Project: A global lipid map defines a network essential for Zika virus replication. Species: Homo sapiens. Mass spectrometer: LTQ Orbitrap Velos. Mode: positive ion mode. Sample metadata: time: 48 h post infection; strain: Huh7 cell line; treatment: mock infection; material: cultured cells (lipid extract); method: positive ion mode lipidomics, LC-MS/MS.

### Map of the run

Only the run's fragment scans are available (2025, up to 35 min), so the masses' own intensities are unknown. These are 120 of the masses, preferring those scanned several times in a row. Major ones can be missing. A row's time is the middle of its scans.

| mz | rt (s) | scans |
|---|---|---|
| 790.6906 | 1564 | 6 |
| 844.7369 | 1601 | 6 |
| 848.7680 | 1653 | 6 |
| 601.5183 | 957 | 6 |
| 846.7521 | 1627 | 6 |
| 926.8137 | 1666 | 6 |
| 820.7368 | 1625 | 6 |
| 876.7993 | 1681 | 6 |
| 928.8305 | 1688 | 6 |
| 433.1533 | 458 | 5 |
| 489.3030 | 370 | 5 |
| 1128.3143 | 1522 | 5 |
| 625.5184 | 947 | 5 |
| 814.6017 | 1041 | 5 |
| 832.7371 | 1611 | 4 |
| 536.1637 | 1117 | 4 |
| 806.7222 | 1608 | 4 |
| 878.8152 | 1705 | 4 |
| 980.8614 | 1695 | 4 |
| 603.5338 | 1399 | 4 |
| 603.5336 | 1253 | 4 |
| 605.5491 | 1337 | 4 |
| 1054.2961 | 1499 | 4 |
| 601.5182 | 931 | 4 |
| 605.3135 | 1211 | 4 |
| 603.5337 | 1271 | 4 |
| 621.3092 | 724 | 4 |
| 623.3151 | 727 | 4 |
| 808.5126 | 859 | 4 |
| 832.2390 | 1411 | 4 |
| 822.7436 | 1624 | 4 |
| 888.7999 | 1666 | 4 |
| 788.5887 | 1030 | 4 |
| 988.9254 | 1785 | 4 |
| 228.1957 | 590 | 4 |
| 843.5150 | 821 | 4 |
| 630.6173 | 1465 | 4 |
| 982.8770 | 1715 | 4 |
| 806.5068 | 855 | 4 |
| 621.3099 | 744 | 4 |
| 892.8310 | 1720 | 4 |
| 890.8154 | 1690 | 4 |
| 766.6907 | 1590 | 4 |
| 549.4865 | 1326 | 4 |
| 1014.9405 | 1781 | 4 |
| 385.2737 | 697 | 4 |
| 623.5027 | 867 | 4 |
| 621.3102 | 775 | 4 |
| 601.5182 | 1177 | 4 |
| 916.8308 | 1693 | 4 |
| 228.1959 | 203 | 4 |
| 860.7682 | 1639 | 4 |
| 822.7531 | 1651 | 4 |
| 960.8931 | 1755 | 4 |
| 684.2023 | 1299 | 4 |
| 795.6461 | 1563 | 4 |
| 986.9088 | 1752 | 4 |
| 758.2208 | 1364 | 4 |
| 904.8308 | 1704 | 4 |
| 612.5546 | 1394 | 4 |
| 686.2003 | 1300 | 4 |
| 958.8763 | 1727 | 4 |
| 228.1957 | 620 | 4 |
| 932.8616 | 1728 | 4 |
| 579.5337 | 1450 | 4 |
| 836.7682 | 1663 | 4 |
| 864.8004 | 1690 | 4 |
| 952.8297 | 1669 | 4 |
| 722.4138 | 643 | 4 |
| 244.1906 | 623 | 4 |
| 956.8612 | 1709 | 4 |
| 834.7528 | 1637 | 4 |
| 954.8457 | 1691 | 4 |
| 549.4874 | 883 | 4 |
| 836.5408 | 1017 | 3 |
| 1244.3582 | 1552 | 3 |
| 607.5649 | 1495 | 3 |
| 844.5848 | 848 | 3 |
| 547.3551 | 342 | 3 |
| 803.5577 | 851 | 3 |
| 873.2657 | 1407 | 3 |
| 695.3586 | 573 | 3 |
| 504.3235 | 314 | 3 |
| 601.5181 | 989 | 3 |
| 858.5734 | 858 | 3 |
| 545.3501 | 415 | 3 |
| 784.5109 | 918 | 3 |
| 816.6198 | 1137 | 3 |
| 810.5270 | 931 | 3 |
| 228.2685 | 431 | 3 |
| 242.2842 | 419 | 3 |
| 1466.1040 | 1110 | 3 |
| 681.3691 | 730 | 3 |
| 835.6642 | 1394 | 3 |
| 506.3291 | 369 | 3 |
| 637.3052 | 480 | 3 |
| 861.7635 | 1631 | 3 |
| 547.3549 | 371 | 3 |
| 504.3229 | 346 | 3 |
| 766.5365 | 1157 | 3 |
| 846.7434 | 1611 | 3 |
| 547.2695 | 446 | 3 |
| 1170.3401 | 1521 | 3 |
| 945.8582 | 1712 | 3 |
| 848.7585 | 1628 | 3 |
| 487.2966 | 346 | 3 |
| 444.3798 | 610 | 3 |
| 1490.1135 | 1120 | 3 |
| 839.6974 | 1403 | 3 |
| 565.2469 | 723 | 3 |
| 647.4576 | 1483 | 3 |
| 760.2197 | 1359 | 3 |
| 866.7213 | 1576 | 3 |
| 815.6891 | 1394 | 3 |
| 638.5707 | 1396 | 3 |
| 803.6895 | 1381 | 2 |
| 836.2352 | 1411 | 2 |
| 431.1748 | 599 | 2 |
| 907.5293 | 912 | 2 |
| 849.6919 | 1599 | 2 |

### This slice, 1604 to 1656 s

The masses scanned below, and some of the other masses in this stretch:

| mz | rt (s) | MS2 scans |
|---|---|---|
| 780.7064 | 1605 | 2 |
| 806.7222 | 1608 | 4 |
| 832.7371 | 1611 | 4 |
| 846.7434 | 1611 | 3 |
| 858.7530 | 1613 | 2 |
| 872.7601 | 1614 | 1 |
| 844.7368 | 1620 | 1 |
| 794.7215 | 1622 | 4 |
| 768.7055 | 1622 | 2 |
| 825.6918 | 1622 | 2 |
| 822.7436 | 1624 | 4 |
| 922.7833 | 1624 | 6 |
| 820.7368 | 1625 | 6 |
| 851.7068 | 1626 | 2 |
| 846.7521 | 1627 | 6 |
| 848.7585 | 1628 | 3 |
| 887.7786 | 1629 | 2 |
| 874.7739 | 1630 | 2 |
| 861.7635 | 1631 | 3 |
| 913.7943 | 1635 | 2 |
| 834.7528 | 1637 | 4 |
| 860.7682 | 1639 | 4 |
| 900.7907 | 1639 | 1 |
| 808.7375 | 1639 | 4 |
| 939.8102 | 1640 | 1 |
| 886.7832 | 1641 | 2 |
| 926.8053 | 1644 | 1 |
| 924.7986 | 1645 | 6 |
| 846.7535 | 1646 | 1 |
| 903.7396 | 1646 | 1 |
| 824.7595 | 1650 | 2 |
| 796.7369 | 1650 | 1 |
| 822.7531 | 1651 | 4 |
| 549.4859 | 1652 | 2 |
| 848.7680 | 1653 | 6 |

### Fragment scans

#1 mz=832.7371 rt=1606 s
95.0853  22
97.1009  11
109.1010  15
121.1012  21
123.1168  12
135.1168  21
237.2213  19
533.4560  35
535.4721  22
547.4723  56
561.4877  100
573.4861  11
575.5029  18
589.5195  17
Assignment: Lipid: TG 49:3 (C52H94O6, [M+NH4]+).
Peaks: 589.5195 C38H69O4+ | 575.5029 C37H67O4+ | 573.4861 C37H65O4+ | 561.4877 C36H65O4+ | 547.4723 C35H63O4+ | 535.4721 C34H63O4+ | 533.4560 C34H61O4+ | 237.2213 C16H29O+ | 135.1168 C10H15+ | 123.1168 C9H15+ | 121.1012 C9H13+ | 109.1010 C8H13+ | 97.1009 C7H13+ | 95.0853 C7H11+

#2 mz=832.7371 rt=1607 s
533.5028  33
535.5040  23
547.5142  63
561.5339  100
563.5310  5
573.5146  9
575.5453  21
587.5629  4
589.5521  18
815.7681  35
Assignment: Ion formula probably C52H98NO6+.

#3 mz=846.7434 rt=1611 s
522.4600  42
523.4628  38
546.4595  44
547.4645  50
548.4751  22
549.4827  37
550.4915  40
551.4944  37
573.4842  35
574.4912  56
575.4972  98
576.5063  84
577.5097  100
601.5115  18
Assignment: Ion formula probably C53H98NO6+. The selected precursor is its M+2 isotope peak.

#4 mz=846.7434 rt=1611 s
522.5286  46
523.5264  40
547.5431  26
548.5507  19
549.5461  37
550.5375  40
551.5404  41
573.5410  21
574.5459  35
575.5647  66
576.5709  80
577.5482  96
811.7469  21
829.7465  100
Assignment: The ion is C53H98NO6+. The selected precursor is its M+2 isotope peak.

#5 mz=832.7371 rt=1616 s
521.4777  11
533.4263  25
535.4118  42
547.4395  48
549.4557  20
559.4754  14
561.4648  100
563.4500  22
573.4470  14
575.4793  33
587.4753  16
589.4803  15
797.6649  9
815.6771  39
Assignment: Ion formula probably C52H98NO6+. Much of the strong signal is not assigned to this ion.

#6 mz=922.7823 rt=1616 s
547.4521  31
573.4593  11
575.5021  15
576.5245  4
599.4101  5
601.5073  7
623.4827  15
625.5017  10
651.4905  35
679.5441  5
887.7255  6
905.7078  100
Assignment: Ion formula probably C59H104NO6+. Much of the strong signal is not assigned to this ion.

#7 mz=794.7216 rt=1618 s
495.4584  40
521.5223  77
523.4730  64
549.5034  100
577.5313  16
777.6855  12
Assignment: Ion formula probably C49H96NO6+.

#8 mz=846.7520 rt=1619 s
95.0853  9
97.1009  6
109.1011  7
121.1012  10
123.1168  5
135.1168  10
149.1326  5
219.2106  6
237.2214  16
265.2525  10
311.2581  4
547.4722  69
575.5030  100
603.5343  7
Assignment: [M+NH4]+ of TG 50:3, C53H96O6 (rule-based lipid annotation).
Peaks: 603.5343 C39H71O4+ | 575.5030 C37H67O4+ | 547.4722 C35H63O4+ | 311.2581 C19H35O3+ | 265.2525 C18H33O+ | 237.2214 C16H29O+ | 219.2106 C16H27+ | 149.1326 C11H17+ | 135.1168 C10H15+ | 123.1168 C9H15+ | 121.1012 C9H13+ | 109.1011 C8H13+ | 97.1009 C7H13+ | 95.0853 C7H11+

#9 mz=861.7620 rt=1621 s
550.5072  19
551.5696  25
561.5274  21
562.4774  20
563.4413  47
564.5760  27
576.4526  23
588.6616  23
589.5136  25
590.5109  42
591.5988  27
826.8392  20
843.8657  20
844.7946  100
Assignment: The ion is C53H101N2O6+. Another ion of the same compound would help confirm this.

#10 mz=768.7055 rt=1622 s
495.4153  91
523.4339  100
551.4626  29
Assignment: Ion formula probably C47H94NO6+. Much of the strong signal is not assigned to this ion.

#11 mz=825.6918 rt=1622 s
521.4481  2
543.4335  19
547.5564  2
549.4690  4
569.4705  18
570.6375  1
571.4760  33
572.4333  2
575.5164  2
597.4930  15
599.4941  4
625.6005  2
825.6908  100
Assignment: The ion is C51H94NaO6+. This scan alone may not settle the call.

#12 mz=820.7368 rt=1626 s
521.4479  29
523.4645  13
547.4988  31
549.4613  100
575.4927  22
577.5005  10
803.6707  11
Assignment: Ion formula probably C51H98NO6+. This scan alone may not settle the call. Much of the strong signal is not assigned to this ion.

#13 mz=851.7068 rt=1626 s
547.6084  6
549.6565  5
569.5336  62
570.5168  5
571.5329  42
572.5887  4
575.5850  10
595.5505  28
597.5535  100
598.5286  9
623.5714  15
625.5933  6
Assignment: Appears at about the same time as scan 8, and the two masses fit one molecule, C53H96O6, as [M+NH4]+ there and [M+Na]+ here. That would make the ion C53H96NaO6+.

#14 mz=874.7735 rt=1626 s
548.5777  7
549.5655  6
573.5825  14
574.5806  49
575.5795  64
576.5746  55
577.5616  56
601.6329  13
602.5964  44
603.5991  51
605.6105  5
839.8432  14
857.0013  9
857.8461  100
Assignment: Ion formula probably C55H102NO6+. The selected precursor is its M+2 isotope peak.

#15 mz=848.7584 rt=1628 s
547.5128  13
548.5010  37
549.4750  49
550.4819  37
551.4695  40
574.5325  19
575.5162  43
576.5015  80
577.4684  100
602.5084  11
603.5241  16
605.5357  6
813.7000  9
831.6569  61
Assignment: Ion formula probably C53H100NO6+. The selected precursor is its M+2 isotope peak.

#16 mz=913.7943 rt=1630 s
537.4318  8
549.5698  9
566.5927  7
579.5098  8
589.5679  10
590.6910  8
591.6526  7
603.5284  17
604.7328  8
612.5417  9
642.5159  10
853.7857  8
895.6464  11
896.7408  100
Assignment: Ion formula probably C57H105N2O6+. Another ion of the same compound would help confirm this.

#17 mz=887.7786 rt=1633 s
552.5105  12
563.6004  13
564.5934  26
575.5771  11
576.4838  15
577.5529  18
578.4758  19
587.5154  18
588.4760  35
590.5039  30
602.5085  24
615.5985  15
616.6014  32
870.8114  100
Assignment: Ion formula probably C55H103N2O6+. Another ion of the same compound would help confirm this.
Peaks: 616.6014 C41H78NO2+ | 590.5039 C36H66N2O4+• | 588.4760 C37H64O5+• | 587.5154 C37H67N2O3+ | 578.4758 C35H64NO5+ | 577.5529 C38H73O3+ | 576.4838 C35H64N2O4+• | 575.5771 C39H75O2+

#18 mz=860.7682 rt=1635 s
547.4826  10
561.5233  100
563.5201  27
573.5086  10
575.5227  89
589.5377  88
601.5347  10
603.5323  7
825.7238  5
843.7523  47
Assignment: Ion formula probably C54H102NO6+.
Peaks: 603.5323 C39H71O4+ | 589.5377 C35H73O6+ | 575.5227 C34H71O6+ | 573.5086 C34H69O6+ | 561.5233 C37H69O3+

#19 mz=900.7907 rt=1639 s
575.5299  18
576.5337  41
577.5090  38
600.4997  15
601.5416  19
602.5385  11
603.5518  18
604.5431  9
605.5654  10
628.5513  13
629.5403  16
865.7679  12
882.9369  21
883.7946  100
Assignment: Ion formula probably C57H104NO6+. The selected precursor is its M+2 isotope peak.

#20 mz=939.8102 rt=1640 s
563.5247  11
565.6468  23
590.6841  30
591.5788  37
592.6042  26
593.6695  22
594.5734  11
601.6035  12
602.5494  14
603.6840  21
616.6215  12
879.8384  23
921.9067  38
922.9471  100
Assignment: Ion formula probably C59H107N2O6+. Another ion of the same compound would help confirm this.

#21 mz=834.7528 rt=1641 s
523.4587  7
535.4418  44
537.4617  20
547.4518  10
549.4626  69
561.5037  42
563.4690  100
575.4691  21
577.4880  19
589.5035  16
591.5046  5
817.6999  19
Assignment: Ion formula probably C52H100NO6+.

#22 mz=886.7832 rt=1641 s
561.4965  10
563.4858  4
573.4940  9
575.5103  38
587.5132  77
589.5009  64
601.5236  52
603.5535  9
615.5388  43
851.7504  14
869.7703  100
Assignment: Ion formula probably C56H104NO6+. This scan alone may not settle the call.

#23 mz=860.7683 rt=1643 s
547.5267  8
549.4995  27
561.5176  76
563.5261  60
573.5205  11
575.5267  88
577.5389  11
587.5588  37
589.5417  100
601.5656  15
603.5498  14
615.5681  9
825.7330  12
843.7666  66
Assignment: The ion is C54H102NO6+. Class: Glycerolipids. This scan alone may not settle the call.
Peaks: 843.7666 C54H101NO5+• | 825.7330 C54H97O5+ (H2O + NH3 lost) | 615.5681 C41H75O3+ | 589.5417 C35H73O6+ | 587.5588 C36H75O5+

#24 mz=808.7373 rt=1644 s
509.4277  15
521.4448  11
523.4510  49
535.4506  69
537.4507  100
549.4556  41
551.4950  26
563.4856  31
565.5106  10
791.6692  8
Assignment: Ion formula probably C50H98NO6+.

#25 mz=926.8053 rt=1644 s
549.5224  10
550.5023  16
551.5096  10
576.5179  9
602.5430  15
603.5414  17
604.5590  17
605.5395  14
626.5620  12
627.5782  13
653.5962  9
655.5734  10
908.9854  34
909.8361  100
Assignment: The ion is C59H106NO6+. The selected precursor is its M+2 isotope peak.

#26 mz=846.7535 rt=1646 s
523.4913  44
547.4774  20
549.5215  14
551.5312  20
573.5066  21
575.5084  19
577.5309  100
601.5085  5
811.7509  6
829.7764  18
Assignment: Ion formula probably C53H100NO6+.

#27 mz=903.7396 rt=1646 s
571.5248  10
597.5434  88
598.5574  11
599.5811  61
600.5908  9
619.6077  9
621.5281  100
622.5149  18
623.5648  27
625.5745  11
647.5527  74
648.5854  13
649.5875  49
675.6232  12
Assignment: Ion formula probably C59H99O6+. This scan alone may not settle the call.

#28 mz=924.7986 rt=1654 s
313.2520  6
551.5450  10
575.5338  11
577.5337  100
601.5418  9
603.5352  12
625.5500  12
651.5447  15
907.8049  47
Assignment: Ion C59H106NO6+, likely [M+NH4]+ of C59H102O6; structure open. Class: Glycerolipids. This scan alone may not settle the call.
Peaks: 651.5447 C39H73NO6+• | 603.5352 C39H71O4+ | 601.5418 C36H73O6+ | 577.5337 C41H69O+ | 551.5450 C39H69N+• | 313.2520 C22H33O+

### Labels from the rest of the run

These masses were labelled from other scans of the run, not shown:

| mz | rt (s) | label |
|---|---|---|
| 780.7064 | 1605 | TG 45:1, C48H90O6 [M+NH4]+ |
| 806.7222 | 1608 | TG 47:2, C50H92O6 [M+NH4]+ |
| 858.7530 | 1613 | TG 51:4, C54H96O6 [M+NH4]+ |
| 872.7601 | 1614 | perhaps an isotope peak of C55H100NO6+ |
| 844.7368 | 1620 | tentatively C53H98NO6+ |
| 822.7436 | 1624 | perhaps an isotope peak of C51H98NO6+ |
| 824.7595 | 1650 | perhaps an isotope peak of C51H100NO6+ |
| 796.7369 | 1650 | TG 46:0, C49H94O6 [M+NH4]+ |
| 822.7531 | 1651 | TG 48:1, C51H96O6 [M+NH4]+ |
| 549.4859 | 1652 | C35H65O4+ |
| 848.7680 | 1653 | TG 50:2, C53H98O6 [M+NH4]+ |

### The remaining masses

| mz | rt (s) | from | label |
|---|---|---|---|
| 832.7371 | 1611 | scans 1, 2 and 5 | TG 49:3, C52H94O6 [M+NH4]+ |
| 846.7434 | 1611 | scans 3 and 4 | perhaps an isotope peak of C53H98NO6+ |
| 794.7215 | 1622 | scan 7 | tentatively C49H96NO6+ |
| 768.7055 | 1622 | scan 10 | tentatively C47H94NO6+ (the spectrum may be mixed) |
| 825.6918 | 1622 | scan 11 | probably C51H94NaO6+ |
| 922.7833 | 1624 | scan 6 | tentatively C59H104NO6+ (the spectrum may be mixed) |
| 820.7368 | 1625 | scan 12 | tentatively C51H98NO6+ (the spectrum may be mixed) |
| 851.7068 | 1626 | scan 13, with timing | probably [M+Na]+ of the molecule that gives 846.7521 (TG 50:3) |
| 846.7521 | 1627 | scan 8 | TG 50:3, C53H96O6 [M+NH4]+ |
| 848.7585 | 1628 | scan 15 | perhaps an isotope peak of C53H100NO6+ |
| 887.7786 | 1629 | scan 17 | tentatively C55H103N2O6+ |
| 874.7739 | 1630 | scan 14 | perhaps an isotope peak of C55H102NO6+ |
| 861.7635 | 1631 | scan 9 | probably C53H101N2O6+ |
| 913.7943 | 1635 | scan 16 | tentatively C57H105N2O6+ |
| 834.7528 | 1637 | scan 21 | tentatively C52H100NO6+ |
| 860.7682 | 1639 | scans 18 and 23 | tentatively C54H102NO6+ |
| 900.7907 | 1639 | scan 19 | perhaps an isotope peak of C57H104NO6+ |
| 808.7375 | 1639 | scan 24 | tentatively C50H98NO6+ |
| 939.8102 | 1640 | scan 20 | tentatively C59H107N2O6+ |
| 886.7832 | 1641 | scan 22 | tentatively C56H104NO6+ |
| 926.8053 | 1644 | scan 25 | perhaps an isotope peak of C59H106NO6+ |
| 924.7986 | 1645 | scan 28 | probably C59H102O6 [M+NH4]+ |
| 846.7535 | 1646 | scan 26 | tentatively C53H100NO6+ |
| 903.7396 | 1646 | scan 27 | tentatively C59H99O6+ |

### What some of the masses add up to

- At 1627 s, 2 masses probably come from one molecule, TG 50:3 (C53H96O6): 846.7521 [M+NH4]+ and 851.7068 [M+Na]+.